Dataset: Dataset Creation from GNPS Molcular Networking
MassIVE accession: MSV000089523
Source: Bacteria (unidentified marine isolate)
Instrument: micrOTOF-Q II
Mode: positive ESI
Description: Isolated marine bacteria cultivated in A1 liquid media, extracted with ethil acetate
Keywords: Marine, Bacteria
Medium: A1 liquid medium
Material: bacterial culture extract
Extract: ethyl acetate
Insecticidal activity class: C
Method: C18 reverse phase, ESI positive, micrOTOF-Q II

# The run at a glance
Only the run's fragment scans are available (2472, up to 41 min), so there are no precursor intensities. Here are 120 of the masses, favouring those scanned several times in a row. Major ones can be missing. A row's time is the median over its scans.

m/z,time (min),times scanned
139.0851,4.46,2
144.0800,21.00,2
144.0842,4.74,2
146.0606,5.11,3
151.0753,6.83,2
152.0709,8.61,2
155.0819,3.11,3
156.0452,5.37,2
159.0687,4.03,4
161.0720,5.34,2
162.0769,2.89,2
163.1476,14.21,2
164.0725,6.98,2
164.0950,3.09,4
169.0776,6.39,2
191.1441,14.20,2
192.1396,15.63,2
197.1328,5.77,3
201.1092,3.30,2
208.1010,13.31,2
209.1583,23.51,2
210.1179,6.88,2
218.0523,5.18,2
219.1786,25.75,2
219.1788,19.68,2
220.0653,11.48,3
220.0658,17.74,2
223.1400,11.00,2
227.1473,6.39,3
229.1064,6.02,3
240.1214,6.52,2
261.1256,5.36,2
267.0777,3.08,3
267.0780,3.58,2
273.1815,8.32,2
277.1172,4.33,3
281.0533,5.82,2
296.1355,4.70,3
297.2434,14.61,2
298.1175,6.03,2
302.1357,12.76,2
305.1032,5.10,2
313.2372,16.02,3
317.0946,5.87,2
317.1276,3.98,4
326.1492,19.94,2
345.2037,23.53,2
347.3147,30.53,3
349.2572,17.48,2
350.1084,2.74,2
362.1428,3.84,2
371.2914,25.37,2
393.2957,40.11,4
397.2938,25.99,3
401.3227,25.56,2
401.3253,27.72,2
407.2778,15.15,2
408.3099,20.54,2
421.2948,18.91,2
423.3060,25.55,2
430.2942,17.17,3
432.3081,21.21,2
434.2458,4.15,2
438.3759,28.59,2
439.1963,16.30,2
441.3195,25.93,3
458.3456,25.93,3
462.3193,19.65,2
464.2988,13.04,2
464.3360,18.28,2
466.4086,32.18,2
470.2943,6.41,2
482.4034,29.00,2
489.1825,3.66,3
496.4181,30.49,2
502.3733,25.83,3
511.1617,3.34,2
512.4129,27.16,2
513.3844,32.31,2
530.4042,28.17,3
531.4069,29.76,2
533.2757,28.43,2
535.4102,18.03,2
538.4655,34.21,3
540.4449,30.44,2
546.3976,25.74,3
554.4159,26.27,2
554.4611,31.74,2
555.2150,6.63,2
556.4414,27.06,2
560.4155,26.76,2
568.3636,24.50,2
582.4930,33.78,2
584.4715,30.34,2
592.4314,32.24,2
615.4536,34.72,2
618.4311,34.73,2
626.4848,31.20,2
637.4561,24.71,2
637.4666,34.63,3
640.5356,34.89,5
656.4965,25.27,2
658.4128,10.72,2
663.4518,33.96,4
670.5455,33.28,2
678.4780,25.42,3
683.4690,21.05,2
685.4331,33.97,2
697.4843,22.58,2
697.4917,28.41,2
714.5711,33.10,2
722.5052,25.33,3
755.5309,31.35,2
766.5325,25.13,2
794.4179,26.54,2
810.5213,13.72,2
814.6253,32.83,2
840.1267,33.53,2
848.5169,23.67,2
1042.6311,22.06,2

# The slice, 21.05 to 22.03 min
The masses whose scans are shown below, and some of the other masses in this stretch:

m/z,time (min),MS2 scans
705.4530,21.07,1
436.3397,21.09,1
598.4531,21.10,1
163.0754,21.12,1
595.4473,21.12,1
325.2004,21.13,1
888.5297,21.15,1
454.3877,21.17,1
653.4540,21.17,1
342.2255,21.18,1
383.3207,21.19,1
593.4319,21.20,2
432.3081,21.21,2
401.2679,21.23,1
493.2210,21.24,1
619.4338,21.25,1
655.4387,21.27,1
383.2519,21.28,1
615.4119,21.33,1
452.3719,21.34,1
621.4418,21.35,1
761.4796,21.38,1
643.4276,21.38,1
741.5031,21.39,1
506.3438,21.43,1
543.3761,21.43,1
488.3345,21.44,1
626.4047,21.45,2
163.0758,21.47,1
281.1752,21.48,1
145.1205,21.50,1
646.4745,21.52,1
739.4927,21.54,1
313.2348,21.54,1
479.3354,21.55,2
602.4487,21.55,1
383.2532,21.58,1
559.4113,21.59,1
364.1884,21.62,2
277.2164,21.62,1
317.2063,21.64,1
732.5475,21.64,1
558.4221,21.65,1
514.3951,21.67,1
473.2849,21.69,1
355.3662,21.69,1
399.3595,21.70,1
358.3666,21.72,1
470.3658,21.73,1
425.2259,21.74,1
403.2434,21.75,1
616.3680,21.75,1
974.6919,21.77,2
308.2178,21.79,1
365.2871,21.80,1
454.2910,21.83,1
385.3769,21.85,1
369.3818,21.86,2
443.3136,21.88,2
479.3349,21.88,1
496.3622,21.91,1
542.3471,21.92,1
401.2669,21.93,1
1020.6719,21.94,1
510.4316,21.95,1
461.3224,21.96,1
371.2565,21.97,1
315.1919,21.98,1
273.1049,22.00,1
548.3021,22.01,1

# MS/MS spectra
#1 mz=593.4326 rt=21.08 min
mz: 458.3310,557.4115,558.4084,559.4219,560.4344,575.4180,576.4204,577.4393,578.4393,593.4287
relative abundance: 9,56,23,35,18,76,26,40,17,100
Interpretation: Precursor loses H2O to 575.4180, 2 H2O to 557.4115. No confident formula. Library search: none.

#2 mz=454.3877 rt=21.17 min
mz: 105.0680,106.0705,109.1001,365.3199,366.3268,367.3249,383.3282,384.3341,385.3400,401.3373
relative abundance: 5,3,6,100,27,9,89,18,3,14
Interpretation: Ion formula probably C27H52NO4+.
Possible structures for C27H48O4 [M+NH4]+ (probability): Cholestane-3,7,12,25-tetrol, CC(CCCC(C)(C)O)C1CCC2C3C(O)CC4CC(O)CCC4(C)C3CC(O)C12C, p=8%; 5beta-Cholestane-3alpha,7alpha,12alpha,23-tetrol, CC(C)CC(O)CC(C)C1CCC2C3C(O)CC4CC(O)CCC4(C)C3CC(O)C12C, p=5%; 5beta-cholestane-3alpha,7alpha,12alpha,24-tetrol, CC(C)C(O)CCC(C)C1CCC2C3C(O)CC4CC(O)CCC4(C)C3CC(O)C12C, p=4%; 5beta-cholestane-3alpha,7alpha,12alpha,26-tetrol, CC(CO)CCCC(C)C1CCC2C3C(O)CC4CC(O)CCC4(C)C3CC(O)C12C, p=3%; none of these, p=80%
Annotated peaks: 401.3373: C27H45O2+ loss of 2 H2O + NH3; 383.3282: C27H43O+; 365.3199: C27H41+; 109.1001: C8H13+; 105.0680: C8H9+

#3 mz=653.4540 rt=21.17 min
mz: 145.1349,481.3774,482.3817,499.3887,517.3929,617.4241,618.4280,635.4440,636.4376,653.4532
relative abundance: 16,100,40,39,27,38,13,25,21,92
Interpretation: Precursor loses H2O to 635.4440. Formula candidates: C39H61N2O6+, score 0.12. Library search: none.

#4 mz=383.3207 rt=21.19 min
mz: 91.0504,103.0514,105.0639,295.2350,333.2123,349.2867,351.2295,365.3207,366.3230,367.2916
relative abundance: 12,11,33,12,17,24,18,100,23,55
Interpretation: Low-mass fragments fit 105.0639 C3H9N2O2+. No confident formula. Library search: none.

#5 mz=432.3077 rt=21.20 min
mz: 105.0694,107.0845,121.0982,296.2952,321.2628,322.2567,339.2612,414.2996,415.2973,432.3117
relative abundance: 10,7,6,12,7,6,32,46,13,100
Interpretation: Ion formula probably C26H42NO4+.
Annotated peaks: 432.3117: C26H42NO4+ precursor; 414.2996: C26H40NO3+ loss of H2O; 296.2952: C19H38NO+; 107.0845: C8H11+; 105.0694: C8H9+

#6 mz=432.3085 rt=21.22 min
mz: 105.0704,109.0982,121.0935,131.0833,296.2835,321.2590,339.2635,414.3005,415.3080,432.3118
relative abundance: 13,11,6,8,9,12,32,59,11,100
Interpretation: Composition C26H42NO4+; not identified further.
Annotated peaks: 432.3118: C26H42NO4+ precursor; 414.3005: C26H40NO3+ loss of H2O; 339.2635: C24H35O+ loss of C2H7NO3; 321.2590: C24H33+; 131.0833: C10H11+; 105.0704: C8H9+

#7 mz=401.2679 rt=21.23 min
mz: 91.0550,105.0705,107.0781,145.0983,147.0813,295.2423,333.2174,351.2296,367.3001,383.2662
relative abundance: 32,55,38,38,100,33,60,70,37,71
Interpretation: Ion formula probably C25H37O4+. Some main peaks are unassigned, so the spectrum may be mixed.

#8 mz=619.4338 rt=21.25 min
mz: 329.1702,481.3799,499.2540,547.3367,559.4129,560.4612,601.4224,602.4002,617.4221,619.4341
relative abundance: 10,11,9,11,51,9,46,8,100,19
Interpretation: Precursor loses H2O to 601.4224, C2H4O2 to 559.4129. No confident formula. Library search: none.

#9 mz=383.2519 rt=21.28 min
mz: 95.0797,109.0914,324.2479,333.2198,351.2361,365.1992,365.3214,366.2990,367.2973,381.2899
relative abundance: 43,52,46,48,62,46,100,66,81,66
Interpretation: No confident formula. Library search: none.

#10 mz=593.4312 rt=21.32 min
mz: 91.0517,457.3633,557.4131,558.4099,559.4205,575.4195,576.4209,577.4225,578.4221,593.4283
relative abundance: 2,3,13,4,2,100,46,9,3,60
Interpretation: Precursor loses H2O to 575.4195. Formula candidates: C37H57N2O4+, score 0.44. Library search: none.

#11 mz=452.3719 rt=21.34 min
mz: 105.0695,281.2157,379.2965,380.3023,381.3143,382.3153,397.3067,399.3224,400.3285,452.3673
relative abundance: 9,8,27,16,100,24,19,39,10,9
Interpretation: Ion formula probably C27H50NO4+.
Possible structures for C27H46O4 [M+NH4]+ (probability): 7alpha,12alpha,24-trihydroxy-5beta-cholestan-3-one, CC(C)C(O)CCC(C)C1CCC2C3C(O)CC4CC(=O)CCC4(C)C3CC(O)C12C, p=4%; 5alpha-Cholest-25-ene-3alpha,7alpha,12alpha,26-tetrol, CC(=CO)CCCC(C)C1CCC2C3C(O)CC4CC(O)CCC4(C)C3CC(O)C12C, p=4%; 3alpha,12alpha,25-Trihydroxy-5beta-cholestan-7-one, CC(CCCC(C)(C)O)C1CCC2C3C(=O)CC4CC(O)CCC4(C)C3CC(O)C12C, p=3%; none of these, p=89%
Annotated peaks: 452.3673: C27H50NO4+ precursor; 399.3224: C27H43O2+ loss of 2 H2O + NH3; 381.3143: C27H41O+; 105.0695: C8H9+

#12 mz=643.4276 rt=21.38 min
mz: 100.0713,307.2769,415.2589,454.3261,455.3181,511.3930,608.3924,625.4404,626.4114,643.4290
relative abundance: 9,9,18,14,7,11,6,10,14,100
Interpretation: Precursor loses H2O + NH3 to 608.3924. No confident formula. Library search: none.

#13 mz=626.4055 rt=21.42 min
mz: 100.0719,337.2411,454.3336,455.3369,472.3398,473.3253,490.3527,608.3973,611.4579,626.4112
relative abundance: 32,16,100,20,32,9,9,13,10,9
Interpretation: Precursor loses H2O to 608.3973. No confident formula. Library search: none.

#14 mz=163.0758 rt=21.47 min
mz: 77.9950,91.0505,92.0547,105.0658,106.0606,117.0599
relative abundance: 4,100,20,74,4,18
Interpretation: Composition C10H11O2+; not identified further. This scan alone may not settle the call. Some main peaks are unassigned, so the spectrum may be mixed.

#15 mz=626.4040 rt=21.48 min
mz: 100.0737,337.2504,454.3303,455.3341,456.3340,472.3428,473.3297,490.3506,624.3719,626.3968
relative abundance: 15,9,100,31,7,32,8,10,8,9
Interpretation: Formula candidates: C37H56NO7+, score 0.73. Top candidate: [M+H]+ of C37H55NO7. If C37H56NO7+: assigned ions: 490.3506 C29H48NO5+, 472.3428 C29H46NO4+, 454.3303 C29H44NO3+, 337.2504 C24H33O+, 100.0737 C5H10NO+. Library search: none.

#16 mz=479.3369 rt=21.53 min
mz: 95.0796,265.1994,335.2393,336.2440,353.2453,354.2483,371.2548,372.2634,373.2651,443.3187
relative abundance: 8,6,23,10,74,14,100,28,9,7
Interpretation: Composition C28H47O6+; not identified further. This scan alone may not settle the call. Some main peaks are unassigned, so the spectrum may be mixed.

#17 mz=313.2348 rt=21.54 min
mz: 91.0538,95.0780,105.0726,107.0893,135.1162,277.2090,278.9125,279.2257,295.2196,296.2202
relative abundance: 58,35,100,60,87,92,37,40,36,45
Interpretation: Ion formula probably C18H33O4+. The call may need more than this one scan.

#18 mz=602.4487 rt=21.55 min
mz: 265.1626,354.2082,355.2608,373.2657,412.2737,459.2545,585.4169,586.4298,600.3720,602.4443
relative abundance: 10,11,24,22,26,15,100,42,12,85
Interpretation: Precursor loses NH3 to 585.4169. No confident formula. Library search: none.

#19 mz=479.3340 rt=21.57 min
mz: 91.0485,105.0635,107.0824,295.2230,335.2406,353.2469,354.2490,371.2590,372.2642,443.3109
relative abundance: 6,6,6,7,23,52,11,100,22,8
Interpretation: C28H47O6+; most likely C28H46O6 as [M+H]+. No structure assigned. Some main peaks are unassigned, so the spectrum may be mixed.

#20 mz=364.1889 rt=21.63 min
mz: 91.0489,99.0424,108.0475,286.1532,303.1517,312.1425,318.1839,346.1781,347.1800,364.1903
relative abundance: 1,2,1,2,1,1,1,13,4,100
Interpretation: Precursor loses H2O to 346.1781, CH2O2 to 318.1839. Formula candidates: C15H30N3O5S+, score 0.15. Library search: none.

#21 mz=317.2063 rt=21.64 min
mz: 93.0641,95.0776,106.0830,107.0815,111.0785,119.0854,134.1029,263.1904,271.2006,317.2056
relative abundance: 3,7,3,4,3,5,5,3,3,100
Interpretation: Precursor loses CH2O2 to 271.2006. Low-mass fragments fit 119.0854 C9H11+. No confident formula. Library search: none.

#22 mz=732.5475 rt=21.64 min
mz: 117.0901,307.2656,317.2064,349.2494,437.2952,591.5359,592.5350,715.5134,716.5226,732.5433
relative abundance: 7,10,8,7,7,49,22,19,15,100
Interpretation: Ion formula probably C40H79NO8P+.
Annotated peaks: 732.5433: C40H79NO8P+ precursor; 716.5226: C39H75NO8P+ loss of CH4; 592.5350: C34H75NO4P+; 591.5359: C38H71O4+; 317.2064: C20H29O3+; 117.0901: C6H13O2+

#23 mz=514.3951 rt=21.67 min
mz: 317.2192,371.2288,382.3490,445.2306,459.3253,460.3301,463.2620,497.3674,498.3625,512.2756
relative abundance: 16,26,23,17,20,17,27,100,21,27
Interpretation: Precursor loses NH3 to 497.3674, C5H8O4 to 382.3490. Formula candidates: C31H52N3O3+, score 0.29. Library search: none.

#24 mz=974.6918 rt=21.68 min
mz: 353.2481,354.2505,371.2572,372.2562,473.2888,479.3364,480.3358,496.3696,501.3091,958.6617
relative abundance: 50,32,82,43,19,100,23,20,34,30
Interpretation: Ion formula probably C56H96NO12+. Another ion of the same compound would help confirm this.
Annotated peaks: 958.6617: C55H92NO12+ loss of CH4; 479.3364: C28H47O6+; 371.2572: C24H35O3+; 354.2505: C16H36NO7+

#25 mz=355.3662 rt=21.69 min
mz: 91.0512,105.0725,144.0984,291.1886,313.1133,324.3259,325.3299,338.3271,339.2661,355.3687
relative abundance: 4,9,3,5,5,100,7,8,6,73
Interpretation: Formula candidates: C22H47N2O+, score 0.12. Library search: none.

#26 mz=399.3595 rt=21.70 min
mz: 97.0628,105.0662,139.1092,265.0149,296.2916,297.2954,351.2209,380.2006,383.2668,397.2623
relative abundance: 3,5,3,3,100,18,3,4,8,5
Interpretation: C23H47N2O3+; most likely C23H46N2O3 as [M+H]+. No structure assigned.
Possible structures for C23H46N2O3 [M+H]+ (probability): pendecamaine, CCCCCCCCCCCCCCCC(=O)NCCC[N+](C)(C)CC(=O)[O-], p=47%; none of these, p=53%
Annotated peaks: 296.2916: C19H38NO+; 105.0662: C3H9N2O2+

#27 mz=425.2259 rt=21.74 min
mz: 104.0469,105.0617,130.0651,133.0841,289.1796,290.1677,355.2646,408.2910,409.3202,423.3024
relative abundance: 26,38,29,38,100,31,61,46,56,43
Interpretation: Low-mass fragments fit 130.0651 C9H8N+. Often a marker: 130.0651 (indole methylene); isomers are possible. No confident formula. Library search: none.

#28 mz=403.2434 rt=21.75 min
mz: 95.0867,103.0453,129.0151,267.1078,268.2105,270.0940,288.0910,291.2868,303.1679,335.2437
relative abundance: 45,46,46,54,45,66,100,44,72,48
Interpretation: Low-mass fragments fit 95.0867 C7H11+. No confident formula. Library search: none.

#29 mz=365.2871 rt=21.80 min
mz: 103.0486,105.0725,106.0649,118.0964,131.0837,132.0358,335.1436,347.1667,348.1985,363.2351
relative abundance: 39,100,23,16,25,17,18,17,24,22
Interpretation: Low-mass fragments fit 118.0964 C4H12N3O+. No confident formula. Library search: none.

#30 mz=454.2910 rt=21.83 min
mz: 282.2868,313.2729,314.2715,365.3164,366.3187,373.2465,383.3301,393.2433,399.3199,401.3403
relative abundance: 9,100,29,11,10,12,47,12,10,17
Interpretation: lysophosphatidylethanolamine; LPE 16:0; C21H44NO7P; [M+H]+.
Annotated peaks: 373.2465: C20H38O4P+; 313.2729: C19H37O3+

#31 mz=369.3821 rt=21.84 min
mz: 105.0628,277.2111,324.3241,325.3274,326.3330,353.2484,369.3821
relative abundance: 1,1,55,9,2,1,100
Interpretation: Ion formula probably C23H49N2O+. This scan alone may not settle the call.
Possible structures for C23H48N2O [M+H]+ (probability): Stearamidopropyl dimethylamine, CCCCCCCCCCCCCCCCCC(=O)NCCCN(C)C, p=35%; N-[3-(dimethylamino)propyl]-16-methylheptadecanamide, CC(C)CCCCCCCCCCCCCCC(=O)NCCCN(C)C, p=8%; N-[1-(dimethylamino)propan-2-yl]octadecanamide, CCCCCCCCCCCCCCCCCC(=O)NC(C)CN(C)C, p=3%; none of these, p=54%
Annotated peaks: 369.3821: C23H49N2O+ precursor; 324.3241: C21H42NO+ loss of C2H7N

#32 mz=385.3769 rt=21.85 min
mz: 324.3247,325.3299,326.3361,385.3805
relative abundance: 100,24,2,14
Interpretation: [M+H]+ of C23H48N2O2; a weak lead is N,N-dimethyl-3-(octadecanoylamino)propan-1-amine oxide, CCCCCCCCCCCCCCCCCC(=O)NCCC[N+](C)(C)[O-] or something close to it. Likely class: Fatty Acyls.
Annotated peaks: 385.3805: C23H49N2O2+ precursor; 324.3247: C21H42NO+ loss of C2H7NO

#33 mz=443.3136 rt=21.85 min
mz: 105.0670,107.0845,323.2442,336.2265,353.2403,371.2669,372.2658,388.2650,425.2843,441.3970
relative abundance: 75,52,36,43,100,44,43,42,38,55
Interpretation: No confident formula. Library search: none.

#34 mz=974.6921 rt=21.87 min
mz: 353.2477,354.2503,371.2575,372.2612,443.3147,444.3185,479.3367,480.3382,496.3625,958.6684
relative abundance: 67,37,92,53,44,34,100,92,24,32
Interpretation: C56H96NO12+; most likely C28H46O6 as [2M+NH4]+. No structure assigned. Another ion of the same compound would help confirm this.
Annotated peaks: 496.3625: C28H50NO6+; 479.3367: C28H47O6+; 443.3147: C28H43O4+; 371.2575: C24H35O3+; 354.2503: C16H36NO7+; 353.2477: C24H33O2+

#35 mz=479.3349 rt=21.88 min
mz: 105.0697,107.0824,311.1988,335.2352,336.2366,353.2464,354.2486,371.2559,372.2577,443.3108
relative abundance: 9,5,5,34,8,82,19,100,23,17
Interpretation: C28H47O6+; most likely C28H46O6 as [M+H]+. No structure assigned. Some main peaks are unassigned, so the spectrum may be mixed.

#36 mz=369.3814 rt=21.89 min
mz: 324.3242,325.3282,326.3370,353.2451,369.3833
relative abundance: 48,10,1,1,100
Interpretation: Likely Stearamidopropyl dimethylamine, CCCCCCCCCCCCCCCCCC(=O)NCCCN(C)C or a close isomer (C23H48N2O, [M+H]+). Likely class: Fatty Acyls.
Annotated peaks: 369.3833: C23H49N2O+ precursor; 324.3242: C21H42NO+ loss of C2H7N

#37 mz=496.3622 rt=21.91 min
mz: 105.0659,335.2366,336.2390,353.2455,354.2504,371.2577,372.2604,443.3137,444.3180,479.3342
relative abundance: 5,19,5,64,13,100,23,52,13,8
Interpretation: Comes out with scan 35, and the two masses fit one molecule, C28H46O6, as [M+H]+ there and [M+NH4]+ here. The ion is then C28H50NO6+.

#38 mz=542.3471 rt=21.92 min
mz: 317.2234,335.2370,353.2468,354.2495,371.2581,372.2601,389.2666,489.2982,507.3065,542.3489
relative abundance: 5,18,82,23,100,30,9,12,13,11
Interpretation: C32H48NO6+; most likely C32H44O6 as [M+NH4]+. No structure assigned. Likely class: Steroids and steroid derivatives.
Annotated peaks: 542.3489: C32H48NO6+ precursor; 507.3065: C32H43O5+ loss of H2O + NH3; 489.2982: C32H41O4+ loss of 2 H2O + NH3; 389.2666: C24H37O4+; 371.2581: C24H35O3+; 353.2468: C24H33O2+; 335.2370: C24H31O+; 317.2234: C24H29+

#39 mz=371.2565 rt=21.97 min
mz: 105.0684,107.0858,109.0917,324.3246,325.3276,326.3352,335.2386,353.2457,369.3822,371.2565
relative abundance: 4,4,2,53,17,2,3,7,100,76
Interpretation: Ion formula probably C24H35O3+. The call may need more than this one scan. Some main peaks are unassigned, so the spectrum may be mixed.

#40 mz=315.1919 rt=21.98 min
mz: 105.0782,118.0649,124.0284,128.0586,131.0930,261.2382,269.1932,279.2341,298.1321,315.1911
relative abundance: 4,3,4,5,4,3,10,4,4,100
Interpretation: Ion formula probably C20H27O3+. This scan alone may not settle the call.

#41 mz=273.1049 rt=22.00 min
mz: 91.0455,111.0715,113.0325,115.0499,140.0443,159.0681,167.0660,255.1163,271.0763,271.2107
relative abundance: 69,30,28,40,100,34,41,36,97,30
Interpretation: Ion formula probably C18H13N2O+. This scan alone may not settle the call.

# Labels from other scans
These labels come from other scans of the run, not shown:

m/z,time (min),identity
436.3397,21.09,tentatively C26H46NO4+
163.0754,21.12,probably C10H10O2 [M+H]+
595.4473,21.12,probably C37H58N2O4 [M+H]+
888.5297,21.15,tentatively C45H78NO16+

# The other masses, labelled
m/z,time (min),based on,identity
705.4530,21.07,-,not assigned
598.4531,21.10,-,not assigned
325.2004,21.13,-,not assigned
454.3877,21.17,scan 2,tentatively C27H52NO4+
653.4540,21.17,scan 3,not assigned
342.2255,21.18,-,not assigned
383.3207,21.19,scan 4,not assigned
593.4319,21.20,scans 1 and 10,not assigned
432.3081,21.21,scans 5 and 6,tentatively C26H42NO4+
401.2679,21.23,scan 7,tentatively C25H37O4+ (the spectrum may be mixed)
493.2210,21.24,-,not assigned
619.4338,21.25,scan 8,not assigned
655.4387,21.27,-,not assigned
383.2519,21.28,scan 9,not assigned
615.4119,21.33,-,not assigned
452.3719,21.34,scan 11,tentatively C27H50NO4+
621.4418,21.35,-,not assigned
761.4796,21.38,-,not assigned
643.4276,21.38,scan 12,not assigned
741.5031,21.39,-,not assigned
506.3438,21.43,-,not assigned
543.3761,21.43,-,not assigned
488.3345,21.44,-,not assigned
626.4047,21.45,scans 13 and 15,not assigned
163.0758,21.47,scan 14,probably C10H11O2+ (the spectrum may be mixed)
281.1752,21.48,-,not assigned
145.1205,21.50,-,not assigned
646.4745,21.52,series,"probably an ethoxylated polymer, in a series 44.026 Da apart in neutral mass"
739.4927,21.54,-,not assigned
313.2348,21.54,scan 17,tentatively C18H33O4+
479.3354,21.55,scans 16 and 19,probably C28H46O6 [M+H]+ (the spectrum may be mixed)
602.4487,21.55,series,"probably an ethoxylated polymer, in a series 44.026 Da apart in neutral mass"
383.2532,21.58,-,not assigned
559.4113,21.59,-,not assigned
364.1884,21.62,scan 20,not assigned
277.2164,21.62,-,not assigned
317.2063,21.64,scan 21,not assigned
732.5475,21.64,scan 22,tentatively C40H79NO8P+
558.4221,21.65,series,"probably an ethoxylated polymer, in a series 44.026 Da apart in neutral mass"
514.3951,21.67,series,"probably an ethoxylated polymer, in a series 44.026 Da apart in neutral mass"
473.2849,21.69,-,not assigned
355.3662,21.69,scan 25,not assigned
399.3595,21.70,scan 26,probably C23H46N2O3 [M+H]+
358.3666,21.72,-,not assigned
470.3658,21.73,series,"probably an ethoxylated polymer, in a series 44.026 Da apart in neutral mass"
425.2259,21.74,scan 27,not assigned
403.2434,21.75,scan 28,not assigned
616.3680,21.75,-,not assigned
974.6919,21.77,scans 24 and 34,probably C28H46O6 [2M+NH4]+
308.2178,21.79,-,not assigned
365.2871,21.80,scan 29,not assigned
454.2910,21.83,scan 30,"LPE 16:0, C21H44NO7P [M+H]+"
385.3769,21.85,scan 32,"tentatively N,N-dimethyl-3-(octadecanoylamino)propan-1-amine oxide or an isomer, C23H48N2O2 [M+H]+, usually a lab contaminant"
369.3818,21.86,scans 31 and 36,"likely Stearamidopropyl dimethylamine or an isomer, C23H48N2O [M+H]+, usually a lab contaminant"
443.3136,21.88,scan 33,not assigned
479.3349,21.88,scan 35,probably C28H46O6 [M+H]+ (the spectrum may be mixed)
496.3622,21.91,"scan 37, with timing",probably [M+NH4]+ of the molecule that gives 479.3349 (C28H46O6)
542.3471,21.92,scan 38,probably C32H44O6 [M+NH4]+
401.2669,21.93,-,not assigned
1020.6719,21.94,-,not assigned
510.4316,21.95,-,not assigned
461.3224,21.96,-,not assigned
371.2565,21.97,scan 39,tentatively C24H35O3+ (the spectrum may be mixed)
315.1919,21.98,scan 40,tentatively C20H27O3+
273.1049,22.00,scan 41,tentatively C18H13N2O+
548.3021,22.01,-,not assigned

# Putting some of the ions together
- At 21.88 min, 2 masses probably come from one molecule, C28H46O6: 479.3349 [M+H]+ and 496.3622 [M+NH4]+.